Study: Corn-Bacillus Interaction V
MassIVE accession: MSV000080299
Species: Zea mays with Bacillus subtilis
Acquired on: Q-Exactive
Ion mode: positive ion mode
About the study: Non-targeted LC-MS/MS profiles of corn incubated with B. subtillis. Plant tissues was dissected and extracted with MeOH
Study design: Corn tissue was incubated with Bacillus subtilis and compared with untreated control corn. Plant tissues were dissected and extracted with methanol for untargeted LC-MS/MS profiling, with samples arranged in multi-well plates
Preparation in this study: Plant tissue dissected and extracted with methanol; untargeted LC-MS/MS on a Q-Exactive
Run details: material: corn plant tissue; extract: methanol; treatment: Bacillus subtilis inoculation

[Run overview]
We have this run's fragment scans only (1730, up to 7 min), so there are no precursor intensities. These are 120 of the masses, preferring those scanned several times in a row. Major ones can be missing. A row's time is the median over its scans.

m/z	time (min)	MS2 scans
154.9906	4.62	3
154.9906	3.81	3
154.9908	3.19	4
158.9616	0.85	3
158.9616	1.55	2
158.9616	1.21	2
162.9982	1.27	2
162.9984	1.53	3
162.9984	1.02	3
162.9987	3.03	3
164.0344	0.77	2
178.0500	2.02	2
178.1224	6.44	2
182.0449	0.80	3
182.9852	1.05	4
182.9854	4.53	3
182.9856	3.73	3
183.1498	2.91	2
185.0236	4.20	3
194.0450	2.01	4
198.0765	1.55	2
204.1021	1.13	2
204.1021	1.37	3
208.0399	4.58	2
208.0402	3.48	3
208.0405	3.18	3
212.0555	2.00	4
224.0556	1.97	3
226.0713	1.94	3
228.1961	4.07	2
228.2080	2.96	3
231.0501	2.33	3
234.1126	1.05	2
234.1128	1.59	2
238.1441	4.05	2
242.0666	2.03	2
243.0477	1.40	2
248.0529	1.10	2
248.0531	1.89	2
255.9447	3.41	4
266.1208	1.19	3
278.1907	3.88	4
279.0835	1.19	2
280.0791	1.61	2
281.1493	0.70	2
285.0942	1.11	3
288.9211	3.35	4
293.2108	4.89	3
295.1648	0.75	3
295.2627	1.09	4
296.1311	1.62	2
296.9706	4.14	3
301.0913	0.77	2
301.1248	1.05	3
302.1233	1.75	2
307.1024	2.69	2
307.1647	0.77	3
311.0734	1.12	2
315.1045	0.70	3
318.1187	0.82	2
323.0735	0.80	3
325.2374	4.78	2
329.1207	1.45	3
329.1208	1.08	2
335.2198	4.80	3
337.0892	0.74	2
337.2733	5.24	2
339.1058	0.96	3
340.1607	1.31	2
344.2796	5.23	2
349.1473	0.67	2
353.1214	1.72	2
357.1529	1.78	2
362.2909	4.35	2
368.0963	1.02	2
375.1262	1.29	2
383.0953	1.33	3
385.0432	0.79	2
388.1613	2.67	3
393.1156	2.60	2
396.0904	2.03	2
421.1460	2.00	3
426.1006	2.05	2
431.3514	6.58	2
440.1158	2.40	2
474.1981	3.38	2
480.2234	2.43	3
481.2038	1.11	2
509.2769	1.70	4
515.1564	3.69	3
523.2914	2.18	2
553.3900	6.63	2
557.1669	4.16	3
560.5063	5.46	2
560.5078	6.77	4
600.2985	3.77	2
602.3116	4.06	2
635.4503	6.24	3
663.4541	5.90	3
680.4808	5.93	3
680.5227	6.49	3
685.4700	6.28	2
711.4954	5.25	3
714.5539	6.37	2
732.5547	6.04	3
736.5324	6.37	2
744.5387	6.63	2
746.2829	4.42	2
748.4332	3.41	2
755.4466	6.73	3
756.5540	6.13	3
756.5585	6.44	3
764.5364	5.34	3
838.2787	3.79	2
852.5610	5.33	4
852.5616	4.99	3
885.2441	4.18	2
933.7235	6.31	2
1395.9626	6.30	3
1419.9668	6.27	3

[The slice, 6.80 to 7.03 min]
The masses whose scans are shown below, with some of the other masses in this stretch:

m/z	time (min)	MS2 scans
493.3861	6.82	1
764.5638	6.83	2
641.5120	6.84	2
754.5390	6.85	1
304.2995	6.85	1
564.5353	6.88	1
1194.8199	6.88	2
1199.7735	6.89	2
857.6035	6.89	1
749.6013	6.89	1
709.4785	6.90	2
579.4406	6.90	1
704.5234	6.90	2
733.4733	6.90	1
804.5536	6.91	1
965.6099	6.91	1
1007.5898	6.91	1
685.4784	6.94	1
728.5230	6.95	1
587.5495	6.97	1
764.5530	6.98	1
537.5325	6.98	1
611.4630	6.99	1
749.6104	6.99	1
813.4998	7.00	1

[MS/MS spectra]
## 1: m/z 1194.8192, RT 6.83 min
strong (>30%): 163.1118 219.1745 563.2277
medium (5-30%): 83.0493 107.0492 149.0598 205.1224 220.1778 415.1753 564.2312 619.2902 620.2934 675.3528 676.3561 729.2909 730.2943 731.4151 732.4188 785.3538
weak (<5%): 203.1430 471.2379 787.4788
Likely Antioxidant 1010, CC(C)(C)c1cc(CCC(=O)OCC(COC(=O)CCc2cc(C(C)(C)C)c(O)c(C(C)(C)C)c2)(COC(=O)CCc2cc(C(C)(C)C)c(O)c(C(C)(C)C)c2)COC(=O)CCc2cc(C(C)(C)C)c(O)c(C(C)(C)C)c2)cc(C(C)(C)C)c1O (C73H108O12, [M+NH4]+).
Peak formulas, by exact mass:
- 83.0493: C5H7O+
- 107.0492: C7H7O+ hydroxybenzyl
- 149.0598: C9H9O2+
- 163.1118: C11H15O+
- 203.1430: C14H19O+
- 205.1224: C13H17O2+
- 219.1745: C15H23O+ from *Cc1cc(C(C)(C)C)c(O)c(C(C)(C)C)c1
- 415.1753: C23H27O7+
- 471.2379: C27H35O7+
- 675.3528: C40H51O9+
- 729.2909: C41H45O12+
- 731.4151: C44H59O9+
- 785.3538: C45H53O12+
- 787.4788: C48H67O9+
Possible structures for C73H108O12 [M+NH4]+ (probability):
- Antioxidant 1010, CC(C)(C)c1cc(CCC(=O)OCC(COC(=O)CCc2cc(C(C)(C)C)c(O)c(C(C)(C)C)c2)(COC(=O)CCc2cc(C(C)(C)C)c(O)c(C(C)(C)C)c2)COC(=O)CCc2cc(C(C)(C)C)c(O)c(C(C)(C)C)c2)cc(C(C)(C)C)c1O: 0.84
- other: 0.16

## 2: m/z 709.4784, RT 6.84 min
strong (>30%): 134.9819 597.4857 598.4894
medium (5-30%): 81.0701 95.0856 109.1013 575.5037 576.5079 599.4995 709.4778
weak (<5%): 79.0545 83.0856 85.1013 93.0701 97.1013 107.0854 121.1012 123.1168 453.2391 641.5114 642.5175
C38H71NaO8P+; most likely C38H71O8P as [M+Na]+. No structure assigned. Class: Glycerophospholipids.
Peak formulas, by exact mass:
- 81.0701: C6H9+
- 83.0856: C6H11+
- 85.1013: C6H13+
- 95.0856: C7H11+
- 109.1013: C8H13+
- 123.1168: C9H15+
- 134.9819: CH5NaO4P+
- 599.4995: C37H68NaO4+
- 709.4778: C38H71NaO8P+ precursor
Possible structures for C38H71O8P [M+Na]+ (probability):
- CCCCCC=CCC=CCCCCCCCC(=O)OC(COC(=O)CCCCCCCCCCCCCCC)COP(=O)(O)OC: 0.21
- CCCC=CCC=CCCCCCCCC(=O)OC(COC(=O)CCCCCCCCCCCCCCCCC)COP(=O)(O)OC: 0.04
- CCCCCC=CCC=CCCCCCCCCCC(=O)OC(COC(=O)CCCCCCCCCCCCC)COP(=O)(O)OC: 0.03
- CCCCCCC=CCC=CCCCCCCCC(=O)OC(COC(=O)CCCCCCCCCCCCCC)COP(=O)(O)OC: 0.03
- other: 0.69

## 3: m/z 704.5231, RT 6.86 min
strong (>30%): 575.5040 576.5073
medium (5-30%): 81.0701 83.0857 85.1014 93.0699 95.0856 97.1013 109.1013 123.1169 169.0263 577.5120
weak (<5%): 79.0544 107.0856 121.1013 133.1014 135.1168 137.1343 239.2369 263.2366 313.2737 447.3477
[M+NH4]+ of C38H71O8P; a weak lead is CCCCCC=CCC=CCCCCCCCC(=O)OC(COC(=O)CCCCCCCCCCCCCCC)COP(=O)(O)OC or something close to it. Class: Glycerophospholipids.
Peak formulas, by exact mass:
- 79.0544: C6H7+
- 81.0701: C6H9+
- 83.0857: C6H11+
- 85.1014: C6H13+
- 93.0699: C7H9+
- 95.0856: C7H11+
- 97.1013: C7H13+
- 109.1013: C8H13+
- 121.1013: C9H13+
- 123.1169: C9H15+
- 169.0263: C4H10O5P+
- 239.2369: C16H31O+
- 263.2366: C18H31O+
- 575.5040: C37H67O4+

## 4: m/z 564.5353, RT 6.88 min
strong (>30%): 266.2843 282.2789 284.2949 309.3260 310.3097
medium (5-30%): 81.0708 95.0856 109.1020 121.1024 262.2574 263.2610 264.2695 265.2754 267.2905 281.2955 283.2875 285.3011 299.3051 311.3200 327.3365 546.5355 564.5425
Tentatively the lipid Cer 36:2;O2 (C36H69NO3, [M+H]+).
Peak formulas, by exact mass:
- 81.0708: C6H9+
- 95.0856: C7H11+
- 109.1020: C8H13+
- 264.2695: C18H34N+
- 266.2843: C18H36N+
- 282.2789: C18H36NO+
- 284.2949: C18H38NO+
- 310.3097: C20H40NO+

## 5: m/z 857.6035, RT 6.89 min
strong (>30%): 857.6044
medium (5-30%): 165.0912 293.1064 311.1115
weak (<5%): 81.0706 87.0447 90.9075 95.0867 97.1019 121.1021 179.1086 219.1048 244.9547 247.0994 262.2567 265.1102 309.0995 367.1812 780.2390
By mass alone: 121.1021 C9H13+, 97.1019 C7H13+, 87.0447 C4H7O2+, 81.0706 C6H9+.

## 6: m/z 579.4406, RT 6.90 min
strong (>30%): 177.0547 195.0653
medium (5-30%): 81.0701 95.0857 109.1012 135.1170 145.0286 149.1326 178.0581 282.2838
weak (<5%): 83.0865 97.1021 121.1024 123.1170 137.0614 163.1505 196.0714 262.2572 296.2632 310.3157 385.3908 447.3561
Ion formula C38H59O4+; adduct and structure open.
Peak formulas, by exact mass:
- 81.0701: C6H9+
- 95.0857: C7H11+
- 109.1012: C8H13+
- 123.1170: C9H15+
- 135.1170: C10H15+
- 145.0286: C9H5O2+
- 149.1326: C11H17+
- 177.0547: C10H9O3+
- 195.0653: C10H11O4+

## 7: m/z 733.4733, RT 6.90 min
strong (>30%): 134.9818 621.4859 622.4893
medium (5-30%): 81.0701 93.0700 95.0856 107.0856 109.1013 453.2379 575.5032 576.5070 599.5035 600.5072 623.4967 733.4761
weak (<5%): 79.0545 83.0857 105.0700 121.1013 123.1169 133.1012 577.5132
By mass alone: 109.1013 C8H13+, 107.0856 C8H11+, 95.0856 C7H11+, 93.0700 C7H9+, 81.0701 C6H9+.

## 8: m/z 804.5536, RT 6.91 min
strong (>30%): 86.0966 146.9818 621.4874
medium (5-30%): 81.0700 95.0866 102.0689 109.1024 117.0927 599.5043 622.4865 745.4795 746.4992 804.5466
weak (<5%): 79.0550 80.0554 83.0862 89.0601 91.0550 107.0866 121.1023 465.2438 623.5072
Tentatively the lipid PC 36:4 (C44H80NO8P, [M+Na]+).
Peak formulas, by exact mass:
- 81.0700: C6H9+
- 86.0966: C5H12N+
- 146.9818: C2H5NaO4P+
- 623.5072: C41H67O4+
- 745.4795: C41H71NaO8P+
- 804.5466: C44H80NNaO8P+ precursor

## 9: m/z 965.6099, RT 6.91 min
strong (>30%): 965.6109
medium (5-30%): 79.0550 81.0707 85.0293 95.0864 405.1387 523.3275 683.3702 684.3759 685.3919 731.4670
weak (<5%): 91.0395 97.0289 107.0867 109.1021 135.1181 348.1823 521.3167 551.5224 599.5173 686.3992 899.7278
Tentative composition C51H91NaO13P+. This scan alone may not settle the call.
Peak formulas, by exact mass:
- 79.0550: C6H7+
- 81.0707: C6H9+
- 85.0293: C4H5O2+
- 91.0395: C3H7O3+
- 95.0864: C7H11+
- 97.0289: C5H5O2+
- 109.1021: C8H13+
- 348.1823: C18H30NaO3P+•
- 965.6109: C51H91NaO13P+ precursor

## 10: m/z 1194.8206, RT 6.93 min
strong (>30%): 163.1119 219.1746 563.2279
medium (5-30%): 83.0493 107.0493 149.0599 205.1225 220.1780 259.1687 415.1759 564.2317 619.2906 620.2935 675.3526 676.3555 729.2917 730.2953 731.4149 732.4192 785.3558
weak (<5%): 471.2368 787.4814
Likely Antioxidant 1010, CC(C)(C)c1cc(CCC(=O)OCC(COC(=O)CCc2cc(C(C)(C)C)c(O)c(C(C)(C)C)c2)(COC(=O)CCc2cc(C(C)(C)C)c(O)c(C(C)(C)C)c2)COC(=O)CCc2cc(C(C)(C)C)c(O)c(C(C)(C)C)c2)cc(C(C)(C)C)c1O (C73H108O12, [M+NH4]+).
Peak formulas, by exact mass:
- 83.0493: C5H7O+
- 107.0493: C7H7O+ hydroxybenzyl
- 149.0599: C9H9O2+
- 163.1119: C11H15O+
- 205.1225: C13H17O2+
- 219.1746: C15H23O+ from *Cc1cc(C(C)(C)C)c(O)c(C(C)(C)C)c1
- 259.1687: C17H23O2+
- 415.1759: C23H27O7+
- 471.2368: C27H35O7+
- 675.3526: C40H51O9+
- 729.2917: C41H45O12+
- 731.4149: C44H59O9+
- 785.3558: C45H53O12+
Possible structures for C73H108O12 [M+NH4]+ (probability):
- Antioxidant 1010, CC(C)(C)c1cc(CCC(=O)OCC(COC(=O)CCc2cc(C(C)(C)C)c(O)c(C(C)(C)C)c2)(COC(=O)CCc2cc(C(C)(C)C)c(O)c(C(C)(C)C)c2)COC(=O)CCc2cc(C(C)(C)C)c(O)c(C(C)(C)C)c2)cc(C(C)(C)C)c1O: 0.83
- other: 0.17

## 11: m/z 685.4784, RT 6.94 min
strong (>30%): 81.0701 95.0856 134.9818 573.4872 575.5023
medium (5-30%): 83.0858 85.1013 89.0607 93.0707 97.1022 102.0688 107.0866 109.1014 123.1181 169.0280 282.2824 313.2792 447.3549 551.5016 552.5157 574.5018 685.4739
C36H71NaO8P+; most likely C36H71O8P as [M+Na]+. No structure assigned.
Peak formulas, by exact mass:
- 81.0701: C6H9+
- 83.0858: C6H11+
- 85.1013: C6H13+
- 93.0707: C7H9+
- 95.0856: C7H11+
- 97.1022: C7H13+
- 107.0866: C8H11+
- 109.1014: C8H13+
- 134.9818: CH5NaO4P+
- 573.4872: C35H66NaO4+
- 575.5023: C35H68NaO4+
- 685.4739: C36H71NaO8P+ precursor

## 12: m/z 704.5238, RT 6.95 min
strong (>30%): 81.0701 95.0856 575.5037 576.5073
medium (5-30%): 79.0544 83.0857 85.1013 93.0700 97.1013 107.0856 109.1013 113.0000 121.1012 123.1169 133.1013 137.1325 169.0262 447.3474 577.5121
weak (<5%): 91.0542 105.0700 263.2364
C38H75NO8P+; most likely C38H71O8P as [M+NH4]+. No structure assigned. Class: Glycerophospholipids.
Peak formulas, by exact mass:
- 79.0544: C6H7+
- 81.0701: C6H9+
- 83.0857: C6H11+
- 85.1013: C6H13+
- 91.0542: C7H7+
- 93.0700: C7H9+
- 95.0856: C7H11+
- 97.1013: C7H13+
- 105.0700: C8H9+
- 107.0856: C8H11+
- 109.1013: C8H13+
- 113.0000: CH6O4P+
- 121.1012: C9H13+
- 123.1169: C9H15+
- 133.1013: C10H13+
- 137.1325: C10H17+
- 169.0262: C4H10O5P+
- 263.2364: C18H31O+
- 575.5037: C37H67O4+

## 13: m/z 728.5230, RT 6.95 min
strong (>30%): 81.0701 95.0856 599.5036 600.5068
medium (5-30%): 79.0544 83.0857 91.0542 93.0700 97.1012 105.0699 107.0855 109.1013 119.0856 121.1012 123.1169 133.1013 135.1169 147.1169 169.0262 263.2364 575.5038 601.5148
[M+NH4]+ of C40H71O8P; probably CCCCCC=CCC=CCCCCCCCC(=O)OCC(COP(=O)(O)OC)OC(=O)CCCCCCCC=CCC=CCCCCC or a near isomer.
Peak formulas, by exact mass:
- 79.0544: C6H7+
- 81.0701: C6H9+
- 83.0857: C6H11+
- 91.0542: C7H7+
- 93.0700: C7H9+
- 95.0856: C7H11+
- 97.1012: C7H13+
- 105.0699: C8H9+
- 107.0855: C8H11+
- 109.1013: C8H13+
- 119.0856: C9H11+
- 121.1012: C9H13+
- 123.1169: C9H15+
- 133.1013: C10H13+
- 135.1169: C10H15+
- 147.1169: C11H15+
- 169.0262: C4H10O5P+
- 263.2364: C18H31O+
- 575.5038: C37H67O4+
- 599.5036: C39H67O4+

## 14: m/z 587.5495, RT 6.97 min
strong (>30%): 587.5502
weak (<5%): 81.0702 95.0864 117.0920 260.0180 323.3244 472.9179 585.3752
Tentative composition C36H72N2NaO2+. Another ion of the same compound would help confirm this.

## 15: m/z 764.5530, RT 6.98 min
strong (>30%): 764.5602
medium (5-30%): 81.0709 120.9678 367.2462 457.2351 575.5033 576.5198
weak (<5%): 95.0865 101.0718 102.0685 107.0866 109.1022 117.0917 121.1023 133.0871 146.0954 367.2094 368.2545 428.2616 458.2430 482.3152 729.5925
By mass alone: 117.0917 C6H13O2+, 101.0718 C4H9N2O+.

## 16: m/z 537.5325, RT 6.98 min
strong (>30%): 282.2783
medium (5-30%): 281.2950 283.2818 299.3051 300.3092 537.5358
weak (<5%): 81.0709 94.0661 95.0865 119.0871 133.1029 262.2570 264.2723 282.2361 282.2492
[M+H]+ of C34H68N2O2; a weak lead is N-[2-(hexadecanoylamino)ethyl]hexadecanamide, CCCCCCCCCCCCCCCC(=O)NCCNC(=O)CCCCCCCCCCCCCCC or something close to it. This scan alone may not settle the call.
Peak formulas, by exact mass:
- 281.2950: C18H37N2+
- 282.2783: C18H36NO+
- 299.3051: C18H39N2O+
- 537.5358: C34H69N2O2+ precursor

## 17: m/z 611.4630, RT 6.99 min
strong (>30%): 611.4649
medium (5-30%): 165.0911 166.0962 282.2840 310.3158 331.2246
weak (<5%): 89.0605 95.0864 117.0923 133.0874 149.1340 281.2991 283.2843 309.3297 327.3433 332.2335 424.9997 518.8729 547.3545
Tentative composition C37H64NaO5+.
Peak formulas, by exact mass:
- 95.0864: C7H11+
- 165.0911: C10H13O2+
- 331.2246: C19H32NaO3+
- 611.4649: C37H64NaO5+ precursor

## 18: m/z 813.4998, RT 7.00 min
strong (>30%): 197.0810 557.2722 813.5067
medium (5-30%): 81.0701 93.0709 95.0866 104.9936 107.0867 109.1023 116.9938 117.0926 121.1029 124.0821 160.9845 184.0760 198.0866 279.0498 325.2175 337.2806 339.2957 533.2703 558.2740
By mass alone: 81.0701 C6H9+.

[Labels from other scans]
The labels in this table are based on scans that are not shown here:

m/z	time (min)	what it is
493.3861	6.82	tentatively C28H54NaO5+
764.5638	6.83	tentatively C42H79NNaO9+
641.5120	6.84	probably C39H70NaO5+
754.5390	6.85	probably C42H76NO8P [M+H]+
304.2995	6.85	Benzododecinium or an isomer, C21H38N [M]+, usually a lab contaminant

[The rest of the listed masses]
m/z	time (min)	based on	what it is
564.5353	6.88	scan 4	tentatively Cer 36:2;O2, C36H69NO3 [M+H]+
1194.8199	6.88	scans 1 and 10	likely Antioxidant 1010, C73H108O12 [M+NH4]+, usually a lab contaminant
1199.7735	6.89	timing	probably [M+Na]+ of the molecule that gives 1194.8199 (likely Antioxidant 1010), usually a lab contaminant
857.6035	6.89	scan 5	unlabelled
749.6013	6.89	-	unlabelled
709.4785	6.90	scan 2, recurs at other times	probably C38H71O8P [M+Na]+ (perhaps background, or a peak's tail)
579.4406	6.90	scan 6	C38H59O4+
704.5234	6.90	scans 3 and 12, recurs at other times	tentatively CCCCCC=CCC=CCCCCCCCC(=O)OC(COC(=O)CCCCCCCCCCCCCCC)COP(=O)(O)OC or an isomer, C38H71O8P [M+NH4]+ (perhaps background, or a peak's tail)
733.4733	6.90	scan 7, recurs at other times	unlabelled (perhaps background, or a peak's tail)
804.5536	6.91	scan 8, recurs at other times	tentatively PC 36:4, C44H80NO8P [M+Na]+ (perhaps background, or a peak's tail)
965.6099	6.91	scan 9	tentatively C51H91NaO13P+
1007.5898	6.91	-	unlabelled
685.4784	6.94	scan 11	probably C36H71O8P [M+Na]+
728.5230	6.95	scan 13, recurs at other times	likely CCCCCC=CCC=CCCCCCCCC(=O)OCC(COP(=O)(O)OC)OC(=O)CCCCCCCC=CCC=CCCCCC or an isomer, C40H71O8P [M+NH4]+ (perhaps background, or a peak's tail)
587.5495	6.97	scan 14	tentatively C36H72N2NaO2+
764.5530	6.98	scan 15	unlabelled
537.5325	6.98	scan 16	tentatively N-[2-(hexadecanoylamino)ethyl]hexadecanamide or an isomer, C34H68N2O2 [M+H]+, usually a lab contaminant
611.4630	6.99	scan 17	tentatively C37H64NaO5+
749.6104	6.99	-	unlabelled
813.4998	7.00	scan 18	unlabelled

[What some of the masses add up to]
- At 6.88 min, 2 masses probably come from one molecule, likely Antioxidant 1010 (C73H108O12), usually a lab contaminant: 1194.8199 [M+NH4]+ and 1199.7735 [M+Na]+.